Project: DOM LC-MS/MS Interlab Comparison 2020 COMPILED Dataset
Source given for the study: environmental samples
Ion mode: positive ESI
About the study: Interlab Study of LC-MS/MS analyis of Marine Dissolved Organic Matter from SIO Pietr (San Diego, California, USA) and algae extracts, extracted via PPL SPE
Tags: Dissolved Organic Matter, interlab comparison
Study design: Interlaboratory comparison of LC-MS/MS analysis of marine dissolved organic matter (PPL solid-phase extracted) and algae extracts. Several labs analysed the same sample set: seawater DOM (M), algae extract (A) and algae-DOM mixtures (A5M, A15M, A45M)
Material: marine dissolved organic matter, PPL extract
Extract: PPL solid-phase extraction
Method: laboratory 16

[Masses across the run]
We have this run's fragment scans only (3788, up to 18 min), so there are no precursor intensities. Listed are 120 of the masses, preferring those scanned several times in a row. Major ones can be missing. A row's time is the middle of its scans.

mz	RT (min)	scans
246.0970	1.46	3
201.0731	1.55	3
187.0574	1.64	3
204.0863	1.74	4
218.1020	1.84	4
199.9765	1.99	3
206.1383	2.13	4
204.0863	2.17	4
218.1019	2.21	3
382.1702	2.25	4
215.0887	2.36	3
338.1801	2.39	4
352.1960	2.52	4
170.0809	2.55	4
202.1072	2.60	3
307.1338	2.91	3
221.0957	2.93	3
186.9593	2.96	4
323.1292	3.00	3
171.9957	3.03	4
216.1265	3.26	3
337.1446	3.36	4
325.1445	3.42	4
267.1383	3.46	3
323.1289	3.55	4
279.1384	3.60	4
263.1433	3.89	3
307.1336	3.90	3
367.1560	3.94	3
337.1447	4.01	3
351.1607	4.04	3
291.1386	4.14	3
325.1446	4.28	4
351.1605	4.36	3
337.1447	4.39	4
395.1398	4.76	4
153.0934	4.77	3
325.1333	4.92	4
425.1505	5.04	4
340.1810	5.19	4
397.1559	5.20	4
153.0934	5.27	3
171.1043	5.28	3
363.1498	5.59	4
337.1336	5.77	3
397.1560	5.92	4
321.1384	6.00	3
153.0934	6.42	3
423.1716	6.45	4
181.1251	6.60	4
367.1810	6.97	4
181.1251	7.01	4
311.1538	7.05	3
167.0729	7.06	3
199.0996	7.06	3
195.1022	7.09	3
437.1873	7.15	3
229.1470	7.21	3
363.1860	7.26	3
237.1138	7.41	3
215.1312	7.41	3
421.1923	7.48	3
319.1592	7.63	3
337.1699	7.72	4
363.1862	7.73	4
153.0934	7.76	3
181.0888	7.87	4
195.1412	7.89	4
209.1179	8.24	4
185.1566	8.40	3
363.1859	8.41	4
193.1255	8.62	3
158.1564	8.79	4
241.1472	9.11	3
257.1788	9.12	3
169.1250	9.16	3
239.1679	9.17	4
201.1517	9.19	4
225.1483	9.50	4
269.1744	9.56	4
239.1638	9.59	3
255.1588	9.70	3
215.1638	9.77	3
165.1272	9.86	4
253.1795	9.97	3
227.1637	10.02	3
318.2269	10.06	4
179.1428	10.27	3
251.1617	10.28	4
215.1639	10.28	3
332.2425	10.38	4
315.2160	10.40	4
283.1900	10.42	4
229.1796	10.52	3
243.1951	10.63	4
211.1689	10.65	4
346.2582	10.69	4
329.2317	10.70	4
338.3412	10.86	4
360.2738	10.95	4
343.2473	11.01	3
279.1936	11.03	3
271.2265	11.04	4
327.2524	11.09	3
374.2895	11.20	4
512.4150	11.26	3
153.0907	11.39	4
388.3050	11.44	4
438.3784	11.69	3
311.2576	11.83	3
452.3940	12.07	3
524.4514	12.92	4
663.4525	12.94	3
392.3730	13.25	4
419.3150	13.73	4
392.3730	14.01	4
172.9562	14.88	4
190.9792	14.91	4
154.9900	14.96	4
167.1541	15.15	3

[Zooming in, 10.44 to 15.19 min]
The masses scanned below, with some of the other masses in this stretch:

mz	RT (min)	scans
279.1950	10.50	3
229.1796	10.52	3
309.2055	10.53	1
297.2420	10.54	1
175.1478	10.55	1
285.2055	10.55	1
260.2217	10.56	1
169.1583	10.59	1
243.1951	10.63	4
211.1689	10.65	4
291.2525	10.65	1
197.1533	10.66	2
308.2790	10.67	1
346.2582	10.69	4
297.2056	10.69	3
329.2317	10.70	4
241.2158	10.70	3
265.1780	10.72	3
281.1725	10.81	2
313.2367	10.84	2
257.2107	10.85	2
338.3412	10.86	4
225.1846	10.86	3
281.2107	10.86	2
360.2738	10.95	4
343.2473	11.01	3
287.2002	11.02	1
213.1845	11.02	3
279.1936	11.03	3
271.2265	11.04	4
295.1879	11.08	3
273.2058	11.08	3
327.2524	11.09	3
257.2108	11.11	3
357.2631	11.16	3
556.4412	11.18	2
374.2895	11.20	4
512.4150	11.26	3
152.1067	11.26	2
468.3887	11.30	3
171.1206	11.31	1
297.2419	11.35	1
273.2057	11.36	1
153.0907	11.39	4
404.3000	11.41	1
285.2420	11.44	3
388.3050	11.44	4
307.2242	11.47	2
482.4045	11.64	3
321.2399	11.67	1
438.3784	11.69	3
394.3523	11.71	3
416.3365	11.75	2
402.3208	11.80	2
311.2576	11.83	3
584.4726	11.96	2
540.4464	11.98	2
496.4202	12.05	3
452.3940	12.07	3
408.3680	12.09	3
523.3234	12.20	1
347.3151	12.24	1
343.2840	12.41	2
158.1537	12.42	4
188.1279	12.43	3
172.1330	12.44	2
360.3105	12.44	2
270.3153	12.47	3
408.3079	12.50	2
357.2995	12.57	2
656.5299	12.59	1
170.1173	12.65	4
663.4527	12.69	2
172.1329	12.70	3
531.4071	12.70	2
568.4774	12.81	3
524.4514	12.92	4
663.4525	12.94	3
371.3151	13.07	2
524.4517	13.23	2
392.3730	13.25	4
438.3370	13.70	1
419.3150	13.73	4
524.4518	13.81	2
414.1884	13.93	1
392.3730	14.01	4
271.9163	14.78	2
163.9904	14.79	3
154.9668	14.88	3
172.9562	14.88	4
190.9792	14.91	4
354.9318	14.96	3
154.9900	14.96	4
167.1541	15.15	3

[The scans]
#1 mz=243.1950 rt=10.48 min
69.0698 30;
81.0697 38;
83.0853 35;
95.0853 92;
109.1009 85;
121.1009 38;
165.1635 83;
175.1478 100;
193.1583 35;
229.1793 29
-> Ion C14H27O3+, likely [M+H]+ of C14H26O3; structure open.
Ranked candidates for C14H26O3 [M+H]+: 0.14 methyl 11-oxotridecanoate, CCC(=O)CCCCCCCCCC(=O)OC; 0.86 none of these
Peak assignments: 69.0698 = C5H9+; 81.0697 = C6H9+; 83.0853 = C6H11+; 95.0853 = C7H11+; 109.1009 = C8H13+; 121.1009 = C9H13+; 165.1635 = C12H21+ loss of C2H6O3; 175.1478 = C13H19+; 193.1583 = C13H21O+; 229.1793 = C13H25O3+ loss of CH2

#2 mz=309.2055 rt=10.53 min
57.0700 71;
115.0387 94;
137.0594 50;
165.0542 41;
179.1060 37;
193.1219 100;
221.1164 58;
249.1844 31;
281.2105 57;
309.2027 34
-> The ion is C18H29O4+.
Peak assignments: 57.0700 = C4H9+; 115.0387 = C5H7O3+; 137.0594 = C8H9O2+; 165.0542 = C9H9O3+; 179.1060 = C11H15O2+; 193.1219 = C12H17O2+; 221.1164 = C13H17O3+ loss of C5H12O; 249.1844 = C16H25O2+ loss of C2H4O2; 281.2105 = C17H29O3+ loss of CO; 309.2027 = C18H29O4+ (precursor)

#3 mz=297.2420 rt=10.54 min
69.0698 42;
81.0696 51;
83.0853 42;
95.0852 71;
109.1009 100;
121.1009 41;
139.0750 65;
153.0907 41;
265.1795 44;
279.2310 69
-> The ion is C18H33O3+.
Peak assignments: 69.0698 = C5H9+; 81.0696 = C6H9+; 83.0853 = C6H11+; 95.0852 = C7H11+; 109.1009 = C8H13+; 121.1009 = C9H13+; 139.0750 = C8H11O2+; 153.0907 = C9H13O2+; 279.2310 = C18H31O2+ loss of H2O

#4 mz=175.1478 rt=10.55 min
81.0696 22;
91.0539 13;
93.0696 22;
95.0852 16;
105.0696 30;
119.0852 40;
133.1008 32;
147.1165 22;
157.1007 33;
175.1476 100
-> The ion is C13H19+.
Peak assignments: 81.0696 = C6H9+ loss of C7H10; 91.0539 = C7H7+ loss of C6H12; 93.0696 = C7H9+ loss of C6H10; 95.0852 = C7H11+ loss of C6H8; 105.0696 = C8H9+ loss of C5H10; 119.0852 = C9H11+ loss of C4H8; 133.1008 = C10H13+ loss of C3H6; 147.1165 = C11H15+ loss of C2H4; 175.1476 = C13H19+ (precursor)

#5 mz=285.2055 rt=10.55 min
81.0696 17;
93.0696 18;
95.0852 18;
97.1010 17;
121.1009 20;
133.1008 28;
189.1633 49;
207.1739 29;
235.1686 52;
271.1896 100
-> The ion is C16H29O4+.
Peak assignments: 81.0696 = C6H9+; 93.0696 = C7H9+; 95.0852 = C7H11+; 97.1010 = C7H13+; 121.1009 = C9H13+; 133.1008 = C10H13+; 189.1633 = C14H21+; 207.1739 = C14H23O+ loss of C2H6O3; 235.1686 = C15H23O2+; 271.1896 = C15H27O4+ loss of CH2

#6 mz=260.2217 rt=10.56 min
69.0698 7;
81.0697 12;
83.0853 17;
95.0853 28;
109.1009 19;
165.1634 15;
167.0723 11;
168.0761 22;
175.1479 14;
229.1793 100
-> Comes out with scan 1, and together they fit one molecule, C14H26O3, as [M+H]+ there and [M+NH4]+ here. That would make the ion C14H30NO3+.
Peak assignments: 69.0698 = C5H9+; 81.0697 = C6H9+; 83.0853 = C6H11+; 95.0853 = C7H11+; 109.1009 = C8H13+; 165.1634 = C12H21+; 175.1479 = C13H19+; 229.1793 = C13H25O3+ loss of CH5N

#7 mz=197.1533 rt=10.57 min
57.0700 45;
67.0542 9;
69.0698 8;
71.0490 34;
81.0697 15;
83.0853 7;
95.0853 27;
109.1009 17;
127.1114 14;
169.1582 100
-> The ion is C12H21O2+.
Peak assignments: 57.0700 = C4H9+; 67.0542 = C5H7+; 69.0698 = C5H9+; 71.0490 = C4H7O+; 81.0697 = C6H9+; 83.0853 = C6H11+; 95.0853 = C7H11+; 109.1009 = C8H13+ loss of C4H8O2; 127.1114 = C8H15O+ loss of C4H6O; 169.1582 = C11H21O+ loss of CO

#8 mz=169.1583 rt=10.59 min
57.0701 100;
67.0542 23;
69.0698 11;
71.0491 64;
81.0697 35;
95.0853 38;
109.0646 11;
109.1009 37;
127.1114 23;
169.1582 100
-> The ion is C11H21O+. May be an in-source fragment.
Peak assignments: 57.0701 = C4H9+; 67.0542 = C5H7+; 69.0698 = C5H9+; 71.0491 = C4H7O+ loss of C7H14; 81.0697 = C6H9+ loss of C5H12O; 95.0853 = C7H11+ loss of C4H10O; 109.1009 = C8H13+ loss of C3H8O; 127.1114 = C8H15O+ loss of C3H6; 169.1582 = C11H21O+ (precursor)

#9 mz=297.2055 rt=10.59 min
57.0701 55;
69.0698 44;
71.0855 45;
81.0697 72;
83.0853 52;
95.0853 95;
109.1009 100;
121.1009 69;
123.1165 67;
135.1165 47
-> The ion is C17H29O4+.
Peak assignments: 57.0701 = C4H9+; 69.0698 = C5H9+; 71.0855 = C5H11+; 81.0697 = C6H9+; 83.0853 = C6H11+; 95.0853 = C7H11+; 109.1009 = C8H13+; 121.1009 = C9H13+; 123.1165 = C9H15+; 135.1165 = C10H15+

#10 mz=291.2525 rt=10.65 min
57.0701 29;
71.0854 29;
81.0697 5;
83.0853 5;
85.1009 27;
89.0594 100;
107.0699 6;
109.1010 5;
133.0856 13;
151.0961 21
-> [M+H]+ of C16H34O4; a weak lead is 2-[2-(2-decoxyethoxy)ethoxy]ethanol, CCCCCCCCCCOCCOCCOCCO or something close to it. Class: Organooxygen compounds.
Peak assignments: 57.0701 = C4H9+; 71.0854 = C5H11+; 81.0697 = C6H9+; 83.0853 = C6H11+; 85.1009 = C6H13+; 107.0699 = C4H11O3+; 109.1010 = C8H13+; 151.0961 = C6H15O4+

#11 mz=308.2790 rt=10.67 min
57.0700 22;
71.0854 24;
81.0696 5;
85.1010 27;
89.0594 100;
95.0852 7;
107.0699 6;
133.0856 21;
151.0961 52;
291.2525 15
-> Appears at about the same time as scan 10, and the two masses fit one molecule, C16H34O4, as [M+H]+ there and [M+NH4]+ here. [M+NH4]+ of C16H34O4; a weak lead is 2-[2-(2-decoxyethoxy)ethoxy]ethanol, CCCCCCCCCCOCCOCCOCCO or something close to it. Class: Organooxygen compounds.
Peak assignments: 57.0700 = C4H9+; 71.0854 = C5H11+; 81.0696 = C6H9+; 85.1010 = C6H13+; 95.0852 = C7H11+; 107.0699 = C4H11O3+; 151.0961 = C6H15O4+; 291.2525 = C16H35O4+ loss of NH3

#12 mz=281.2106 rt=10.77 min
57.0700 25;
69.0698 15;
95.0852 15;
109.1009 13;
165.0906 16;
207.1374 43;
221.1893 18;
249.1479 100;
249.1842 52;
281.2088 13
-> The ion is C17H29O3+.
Peak assignments: 57.0700 = C4H9+; 69.0698 = C5H9+; 95.0852 = C7H11+; 109.1009 = C8H13+; 165.0906 = C10H13O2+; 207.1374 = C13H19O2+ loss of C4H10O; 221.1893 = C15H25O+ loss of C2H4O2; 249.1842 = C16H25O2+ loss of CH4O; 281.2088 = C17H29O3+ (precursor)

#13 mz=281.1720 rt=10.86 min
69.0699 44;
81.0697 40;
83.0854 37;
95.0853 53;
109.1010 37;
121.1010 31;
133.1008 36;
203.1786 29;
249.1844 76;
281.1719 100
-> Ion C14H26NaO4+, likely [M+Na]+ of C14H26O4; structure open.
Peak assignments: 69.0699 = C5H9+; 81.0697 = C6H9+; 83.0854 = C6H11+; 95.0853 = C7H11+; 109.1010 = C8H13+; 121.1010 = C9H13+; 133.1008 = C10H13+; 281.1719 = C14H26NaO4+ (precursor)

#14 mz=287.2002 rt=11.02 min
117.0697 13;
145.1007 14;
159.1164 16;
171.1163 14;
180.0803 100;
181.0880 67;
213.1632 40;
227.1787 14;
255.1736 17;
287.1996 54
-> The ion is C19H27O2+.

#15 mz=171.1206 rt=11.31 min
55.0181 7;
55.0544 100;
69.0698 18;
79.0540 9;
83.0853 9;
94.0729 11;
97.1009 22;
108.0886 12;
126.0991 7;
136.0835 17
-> The ion is C9H16NO2+. The selected precursor is its M+1 isotope peak.

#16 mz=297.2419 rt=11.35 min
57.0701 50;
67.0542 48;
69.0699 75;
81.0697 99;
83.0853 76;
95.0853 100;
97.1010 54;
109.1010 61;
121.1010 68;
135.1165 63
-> A weak lead: FA 18:1;O2, C18H34O4, [M+H-H2O]+.
Peak assignments: 57.0701 = C4H9+; 67.0542 = C5H7+; 69.0699 = C5H9+; 81.0697 = C6H9+; 83.0853 = C6H11+; 95.0853 = C7H11+; 97.1010 = C7H13+; 109.1010 = C8H13+; 121.1010 = C9H13+; 135.1165 = C10H15+

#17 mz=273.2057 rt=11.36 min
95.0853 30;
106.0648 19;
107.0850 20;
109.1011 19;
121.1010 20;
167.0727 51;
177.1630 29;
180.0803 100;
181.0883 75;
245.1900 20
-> Ion C15H29O4+, likely [M+H]+ of C15H28O4; structure open.
Peak assignments: 95.0853 = C7H11+; 107.0850 = C8H11+; 109.1011 = C8H13+; 121.1010 = C9H13+; 177.1630 = C13H21+

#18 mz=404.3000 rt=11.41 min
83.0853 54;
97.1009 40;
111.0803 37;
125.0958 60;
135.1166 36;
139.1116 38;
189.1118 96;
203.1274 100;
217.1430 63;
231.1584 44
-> Ion C21H42NO6+, likely [M+NH4]+ of C21H38O6; structure open.
Peak assignments: 83.0853 = C6H11+; 97.1009 = C7H13+; 111.0803 = C7H11O+; 125.0958 = C8H13O+; 135.1166 = C10H15+; 139.1116 = C9H15O+; 189.1118 = C9H17O4+; 203.1274 = C10H19O4+; 217.1430 = C11H21O4+; 231.1584 = C12H23O4+

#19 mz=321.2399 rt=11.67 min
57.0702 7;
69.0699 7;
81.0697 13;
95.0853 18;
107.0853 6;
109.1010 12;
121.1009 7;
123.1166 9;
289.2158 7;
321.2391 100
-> Best ion formula, uncertain: C18H34NaO3+. This spectrum alone may not be enough to confirm it.
Peak assignments: 57.0702 = C4H9+; 69.0699 = C5H9+; 81.0697 = C6H9+; 95.0853 = C7H11+; 107.0853 = C8H11+; 109.1010 = C8H13+; 121.1009 = C9H13+; 123.1166 = C9H15+; 321.2391 = C18H34NaO3+ (precursor)

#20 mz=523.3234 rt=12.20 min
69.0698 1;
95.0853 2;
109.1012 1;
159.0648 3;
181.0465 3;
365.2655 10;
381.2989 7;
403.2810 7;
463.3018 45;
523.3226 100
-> Ion C27H48NaO8+, likely [M+Na]+ of C27H48O8; structure open.
Peak assignments: 159.0648 = C7H11O4+; 181.0465 = C7H10NaO4+; 365.2655 = C20H38NaO4+; 381.2989 = C23H41O4+; 403.2810 = C23H40NaO4+; 463.3018 = C25H44NaO6+ loss of C2H4O2; 523.3226 = C27H48NaO8+ (precursor)

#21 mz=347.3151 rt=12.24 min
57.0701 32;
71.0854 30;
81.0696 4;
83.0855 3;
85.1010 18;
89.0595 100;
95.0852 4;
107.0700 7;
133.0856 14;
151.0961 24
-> [M+H]+ of C20H42O4; a weak lead is 2-[2-(2-tetradecoxyethoxy)ethoxy]ethanol, CCCCCCCCCCCCCCOCCOCCOCCO or something close to it. Class: Organooxygen compounds.
Ranked candidates for C20H42O4 [M+H]+: 0.41 2-[2-(2-tetradecoxyethoxy)ethoxy]ethanol, CCCCCCCCCCCCCCOCCOCCOCCO; 0.59 none of these
Peak assignments: 57.0701 = C4H9+; 71.0854 = C5H11+; 85.1010 = C6H13+; 107.0700 = C4H11O3+; 151.0961 = C6H15O4+

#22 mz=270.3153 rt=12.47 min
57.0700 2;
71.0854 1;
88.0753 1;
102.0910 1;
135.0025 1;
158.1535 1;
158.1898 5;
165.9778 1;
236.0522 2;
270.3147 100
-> The ion is C18H40N+.
Peak assignments: 57.0700 = C4H9+; 71.0854 = C5H11+; 158.1898 = C10H24N+; 270.3147 = C18H40N+ (precursor)

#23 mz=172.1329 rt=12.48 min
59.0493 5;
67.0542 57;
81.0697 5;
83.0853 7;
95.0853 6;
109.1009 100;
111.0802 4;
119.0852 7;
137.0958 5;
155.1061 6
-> The ion is C9H18NO2+.
Peak assignments: 59.0493 = C3H7O+; 67.0542 = C5H7+; 81.0697 = C6H9+ loss of C3H9NO2; 83.0853 = C6H11+ loss of C3H7NO2; 95.0853 = C7H11+ loss of C2H7NO2; 109.1009 = C8H13+ loss of CH5NO2; 119.0852 = C9H11+ loss of 2 H2O + NH3; 137.0958 = C9H13O+ loss of H2O + NH3; 155.1061 = C9H15O2+ loss of NH3

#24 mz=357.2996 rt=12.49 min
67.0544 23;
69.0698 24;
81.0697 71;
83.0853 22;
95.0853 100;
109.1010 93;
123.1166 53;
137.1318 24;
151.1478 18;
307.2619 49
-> Ion C21H41O4+, likely [M+H]+ of C21H40O4; structure open.
Peak assignments: 67.0544 = C5H7+; 69.0698 = C5H9+; 81.0697 = C6H9+; 83.0853 = C6H11+; 95.0853 = C7H11+; 109.1010 = C8H13+; 123.1166 = C9H15+; 137.1318 = C10H17+; 151.1478 = C11H19+; 307.2619 = C20H35O2+

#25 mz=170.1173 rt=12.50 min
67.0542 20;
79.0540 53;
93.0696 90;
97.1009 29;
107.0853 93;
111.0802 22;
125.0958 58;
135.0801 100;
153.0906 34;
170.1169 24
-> The ion is C9H16NO2+.
Peak assignments: 67.0542 = C5H7+; 79.0540 = C6H7+ loss of C3H9NO2; 93.0696 = C7H9+ loss of C2H7NO2; 97.1009 = C7H13+ loss of C2H3NO2; 107.0853 = C8H11+ loss of CH5NO2; 111.0802 = C7H11O+ loss of C2H5NO; 125.0958 = C8H13O+ loss of CH3NO; 135.0801 = C9H11O+ loss of H2O + NH3; 153.0906 = C9H13O2+ loss of NH3; 170.1169 = C9H16NO2+ (precursor)

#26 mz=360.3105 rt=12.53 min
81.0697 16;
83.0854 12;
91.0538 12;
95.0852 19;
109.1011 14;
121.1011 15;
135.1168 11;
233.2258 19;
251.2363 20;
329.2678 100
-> Ion C20H42NO4+, likely [M+NH4]+ of C20H38O4; structure open.
Peak assignments: 81.0697 = C6H9+; 83.0854 = C6H11+; 91.0538 = C7H7+; 95.0852 = C7H11+; 109.1011 = C8H13+; 121.1011 = C9H13+; 135.1168 = C10H15+; 233.2258 = C17H29+; 251.2363 = C17H31O+; 329.2678 = C19H37O4+ loss of CH5N

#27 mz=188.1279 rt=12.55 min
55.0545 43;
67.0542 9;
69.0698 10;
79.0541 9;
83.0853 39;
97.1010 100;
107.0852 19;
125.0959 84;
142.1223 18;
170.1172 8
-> Level 3: related to the [M+H]+ ion of Azelaic acid, O=C(O)CCCCCCCC(=O)O, with +HN -O (-0.9840 Da). 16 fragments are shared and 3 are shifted. Ion C9H18NO3+, neutral C9H17NO3. Suggests O replaced by NH (such as acid to amide).
Peak assignments: 55.0545 = C4H7+; 67.0542 = C5H7+; 69.0698 = C5H9+; 79.0541 = C6H7+; 83.0853 = C6H11+; 97.1010 = C7H13+ loss of C2H5NO3; 107.0852 = C8H11+; 125.0959 = C8H13O+ loss of CH5NO2; 142.1223 = C8H16NO+ loss of CH2O2; 170.1172 = C9H16NO2+ loss of H2O

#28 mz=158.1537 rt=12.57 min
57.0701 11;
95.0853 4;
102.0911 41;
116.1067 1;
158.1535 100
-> Ion C9H20NO+, likely [M+H]+ of C9H19NO; structure open.
Peak assignments: 57.0701 = C4H9+; 95.0853 = C7H11+; 102.0911 = C5H12NO+ loss of C4H8; 158.1535 = C9H20NO+ (precursor)

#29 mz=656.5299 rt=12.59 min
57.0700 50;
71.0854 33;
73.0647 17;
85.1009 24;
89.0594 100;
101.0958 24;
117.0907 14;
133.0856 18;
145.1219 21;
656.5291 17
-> [M+NH4]+ of C34H70O10; a weak lead is CCCCCCCCCCCCCCCCOCCOCCOCCOCCOCCOCCOCCOCCOCCO or something close to it. Class: Organooxygen compounds.
Peak assignments: 57.0700 = C4H9+; 71.0854 = C5H11+; 73.0647 = C4H9O+; 85.1009 = C6H13+; 101.0958 = C6H13O+; 117.0907 = C6H13O2+; 145.1219 = C8H17O2+; 656.5291 = C34H74NO10+ (precursor)

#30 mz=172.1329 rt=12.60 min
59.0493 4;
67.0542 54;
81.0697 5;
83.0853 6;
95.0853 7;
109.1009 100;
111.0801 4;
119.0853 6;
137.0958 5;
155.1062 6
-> The ion is C9H18NO2+.
Peak assignments: 59.0493 = C3H7O+; 67.0542 = C5H7+; 81.0697 = C6H9+ loss of C3H9NO2; 83.0853 = C6H11+ loss of C3H7NO2; 95.0853 = C7H11+ loss of C2H7NO2; 109.1009 = C8H13+ loss of CH5NO2; 119.0853 = C9H11+ loss of 2 H2O + NH3; 137.0958 = C9H13O+ loss of H2O + NH3; 155.1062 = C9H15O2+ loss of NH3

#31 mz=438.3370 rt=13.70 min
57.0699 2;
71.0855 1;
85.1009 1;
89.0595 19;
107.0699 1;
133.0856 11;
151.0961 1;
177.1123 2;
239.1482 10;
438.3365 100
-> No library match. No formula scored well. Fragments with one fitting formula: 133.0856 C6H13O3+, 89.0595 C4H9O2+, 85.1009 C6H13+, 71.0855 C5H11+, 57.0699 C4H9+. Possible markers: 133.0856 (polyethylene glycol unit), 89.0595 (polyethylene glycol unit).

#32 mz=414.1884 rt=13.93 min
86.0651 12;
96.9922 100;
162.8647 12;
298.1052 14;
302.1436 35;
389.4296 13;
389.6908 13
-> Best ion formula, uncertain: C18H33KNO7+. This ion alone may not settle the call.
Peak assignments: 96.9922 = C4HO3+; 298.1052 = C12H21KNO5+

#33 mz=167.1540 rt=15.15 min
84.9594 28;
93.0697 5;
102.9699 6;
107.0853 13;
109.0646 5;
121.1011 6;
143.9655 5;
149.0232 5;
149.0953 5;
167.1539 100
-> Best ion formula, uncertain: C10H19N2+. This spectrum alone may not be enough to confirm it.

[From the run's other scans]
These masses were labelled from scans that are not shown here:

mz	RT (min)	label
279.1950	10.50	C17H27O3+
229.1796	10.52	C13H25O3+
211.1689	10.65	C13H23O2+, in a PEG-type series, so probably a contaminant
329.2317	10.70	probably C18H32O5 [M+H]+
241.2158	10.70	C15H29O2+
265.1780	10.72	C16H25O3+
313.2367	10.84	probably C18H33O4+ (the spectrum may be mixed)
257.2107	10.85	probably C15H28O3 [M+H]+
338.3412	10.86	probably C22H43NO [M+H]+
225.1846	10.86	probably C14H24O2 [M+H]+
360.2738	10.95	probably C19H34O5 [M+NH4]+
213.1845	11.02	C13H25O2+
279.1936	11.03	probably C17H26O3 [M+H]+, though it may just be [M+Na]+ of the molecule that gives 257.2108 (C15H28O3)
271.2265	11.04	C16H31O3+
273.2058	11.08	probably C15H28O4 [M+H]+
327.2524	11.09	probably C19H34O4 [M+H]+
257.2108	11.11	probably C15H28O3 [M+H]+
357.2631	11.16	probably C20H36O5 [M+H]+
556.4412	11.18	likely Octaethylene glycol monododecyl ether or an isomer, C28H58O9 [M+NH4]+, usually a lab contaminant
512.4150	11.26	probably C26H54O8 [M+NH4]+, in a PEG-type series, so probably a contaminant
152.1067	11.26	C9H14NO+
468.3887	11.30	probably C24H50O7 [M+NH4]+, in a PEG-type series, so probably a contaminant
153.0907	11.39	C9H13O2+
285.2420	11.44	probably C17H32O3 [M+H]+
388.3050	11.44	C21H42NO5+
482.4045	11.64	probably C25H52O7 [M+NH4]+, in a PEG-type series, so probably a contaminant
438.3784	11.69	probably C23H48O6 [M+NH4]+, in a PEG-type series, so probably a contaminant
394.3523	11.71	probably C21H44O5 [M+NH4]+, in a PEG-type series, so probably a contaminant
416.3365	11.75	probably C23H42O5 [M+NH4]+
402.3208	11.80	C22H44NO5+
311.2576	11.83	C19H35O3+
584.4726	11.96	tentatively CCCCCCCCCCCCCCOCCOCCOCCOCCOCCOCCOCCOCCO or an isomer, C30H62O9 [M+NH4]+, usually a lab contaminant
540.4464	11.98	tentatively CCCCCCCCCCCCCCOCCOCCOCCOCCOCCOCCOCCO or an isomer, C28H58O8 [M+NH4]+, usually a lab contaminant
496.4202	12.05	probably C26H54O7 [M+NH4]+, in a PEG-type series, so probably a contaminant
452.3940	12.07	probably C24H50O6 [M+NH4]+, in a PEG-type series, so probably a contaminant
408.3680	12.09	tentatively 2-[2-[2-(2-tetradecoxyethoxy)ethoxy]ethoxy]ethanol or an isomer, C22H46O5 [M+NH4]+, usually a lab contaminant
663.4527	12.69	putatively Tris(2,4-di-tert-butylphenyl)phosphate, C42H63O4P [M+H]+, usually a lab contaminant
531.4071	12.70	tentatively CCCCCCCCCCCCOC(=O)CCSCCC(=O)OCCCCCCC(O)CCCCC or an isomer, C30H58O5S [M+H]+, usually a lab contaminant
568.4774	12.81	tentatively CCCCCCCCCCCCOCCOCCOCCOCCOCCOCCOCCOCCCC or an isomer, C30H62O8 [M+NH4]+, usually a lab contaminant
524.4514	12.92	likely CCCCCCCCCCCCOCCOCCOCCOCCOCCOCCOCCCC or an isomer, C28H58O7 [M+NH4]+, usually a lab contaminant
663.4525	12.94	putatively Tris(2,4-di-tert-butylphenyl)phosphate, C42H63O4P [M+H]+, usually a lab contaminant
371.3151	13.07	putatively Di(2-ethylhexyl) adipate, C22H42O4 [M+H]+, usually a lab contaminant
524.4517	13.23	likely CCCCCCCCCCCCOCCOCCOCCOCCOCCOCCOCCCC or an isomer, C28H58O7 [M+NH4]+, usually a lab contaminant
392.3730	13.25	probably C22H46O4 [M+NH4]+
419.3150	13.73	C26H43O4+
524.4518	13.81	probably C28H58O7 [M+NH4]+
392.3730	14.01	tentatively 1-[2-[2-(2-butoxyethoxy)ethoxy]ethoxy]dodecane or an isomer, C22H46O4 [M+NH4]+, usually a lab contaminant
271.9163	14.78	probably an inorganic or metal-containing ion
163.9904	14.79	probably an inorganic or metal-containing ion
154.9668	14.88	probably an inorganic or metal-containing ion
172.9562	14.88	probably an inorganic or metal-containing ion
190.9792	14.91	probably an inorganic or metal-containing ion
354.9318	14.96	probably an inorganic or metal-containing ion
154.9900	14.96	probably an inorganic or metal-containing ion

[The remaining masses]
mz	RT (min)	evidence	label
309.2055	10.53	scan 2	C18H29O4+
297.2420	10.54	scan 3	C18H33O3+
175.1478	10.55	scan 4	C13H19+
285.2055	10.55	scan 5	C16H29O4+
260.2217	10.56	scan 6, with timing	probably [M+NH4]+ of the molecule that gives 243.1951 (C14H26O3)
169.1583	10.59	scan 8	C11H21O+
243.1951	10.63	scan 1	probably C14H26O3 [M+H]+
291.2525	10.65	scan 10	tentatively 2-[2-(2-decoxyethoxy)ethoxy]ethanol or an isomer, C16H34O4 [M+H]+, usually a lab contaminant
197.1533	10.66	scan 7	C12H21O2+
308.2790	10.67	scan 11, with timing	probably [M+NH4]+ of the molecule that gives 291.2525 (tentatively 2-[2-(2-decoxyethoxy)ethoxy]ethanol or an isomer), usually a lab contaminant
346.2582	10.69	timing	probably [M+NH4]+ of the molecule that gives 329.2317 (C18H32O5)
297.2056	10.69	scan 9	C17H29O4+
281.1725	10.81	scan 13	probably C14H26O4 [M+Na]+
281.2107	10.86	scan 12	C17H29O3+
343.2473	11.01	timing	probably [M+H]+ of the molecule that gives 360.2738 (C19H34O5)
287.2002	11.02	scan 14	probably C19H27O2+
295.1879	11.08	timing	probably [M+Na]+ of the molecule that gives 273.2058 (C15H28O4)
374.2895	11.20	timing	probably [M+NH4]+ of the molecule that gives 357.2631 (C20H36O5)
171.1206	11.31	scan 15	perhaps an isotope peak of C9H16NO2+
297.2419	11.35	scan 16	tentatively FA 18:1;O2, C18H34O4 [M+H-H2O]+, though it lies in a PEG-type series
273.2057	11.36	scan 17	probably C15H28O4 [M+H]+
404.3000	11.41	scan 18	probably C21H38O6 [M+NH4]+
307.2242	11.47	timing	probably [M+Na]+ of the molecule that gives 285.2420 (C17H32O3)
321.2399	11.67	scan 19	tentatively C18H34NaO3+
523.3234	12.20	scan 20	probably C27H48O8 [M+Na]+
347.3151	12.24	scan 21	tentatively 2-[2-(2-tetradecoxyethoxy)ethoxy]ethanol or an isomer, C20H42O4 [M+H]+, usually a lab contaminant
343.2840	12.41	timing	probably [M+H]+ of the molecule that gives 360.3105 (C20H38O4)
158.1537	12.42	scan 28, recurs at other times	probably C9H19NO [M+H]+ (perhaps background, or a peak's tail)
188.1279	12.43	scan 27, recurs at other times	probably C9H17NO3 [M+H]+ (perhaps background, or a peak's tail)
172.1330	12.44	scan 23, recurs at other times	C9H18NO2+ (perhaps background, or a peak's tail)
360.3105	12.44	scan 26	probably C20H38O4 [M+NH4]+
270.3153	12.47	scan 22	C18H40N+
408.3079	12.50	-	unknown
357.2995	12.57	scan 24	probably C21H40O4 [M+H]+
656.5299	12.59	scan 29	tentatively CCCCCCCCCCCCCCCCOCCOCCOCCOCCOCCOCCOCCOCCOCCO or an isomer, C34H70O10 [M+NH4]+, usually a lab contaminant
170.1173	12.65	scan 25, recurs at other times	C9H16NO2+ (perhaps background, or a peak's tail)
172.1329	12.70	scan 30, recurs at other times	C9H18NO2+ (perhaps background, or a peak's tail)
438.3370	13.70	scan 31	unknown
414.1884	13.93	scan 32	tentatively C18H33KNO7+
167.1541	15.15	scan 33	tentatively C10H19N2+

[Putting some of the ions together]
- At 10.63 min, 2 masses probably come from one molecule, C14H26O3: 243.1951 [M+H]+ and 260.2217 [M+NH4]+.
- At 10.65 min, 2 masses probably come from one molecule, tentatively 2-[2-(2-decoxyethoxy)ethoxy]ethanol or an isomer (C16H34O4), usually a lab contaminant: 291.2525 [M+H]+ and 308.2790 [M+NH4]+.
- At 10.70 min, 2 masses probably come from one molecule, C18H32O5: 329.2317 [M+H]+ and 346.2582 [M+NH4]+.
- At 10.95 min, 2 masses probably come from one molecule, C19H34O5: 360.2738 [M+NH4]+ and 343.2473 [M+H]+.
- At 11.08 min, 2 masses probably come from one molecule, C15H28O4: 273.2058 [M+H]+ and 295.1879 [M+Na]+.
- At 11.16 min, 2 masses probably come from one molecule, C20H36O5: 357.2631 [M+H]+ and 374.2895 [M+NH4]+.
- At 11.44 min, 2 masses probably come from one molecule, C17H32O3: 285.2420 [M+H]+ and 307.2242 [M+Na]+.
- At 12.44 min, 2 masses probably come from one molecule, C20H38O4: 360.3105 [M+NH4]+ and 343.2840 [M+H]+.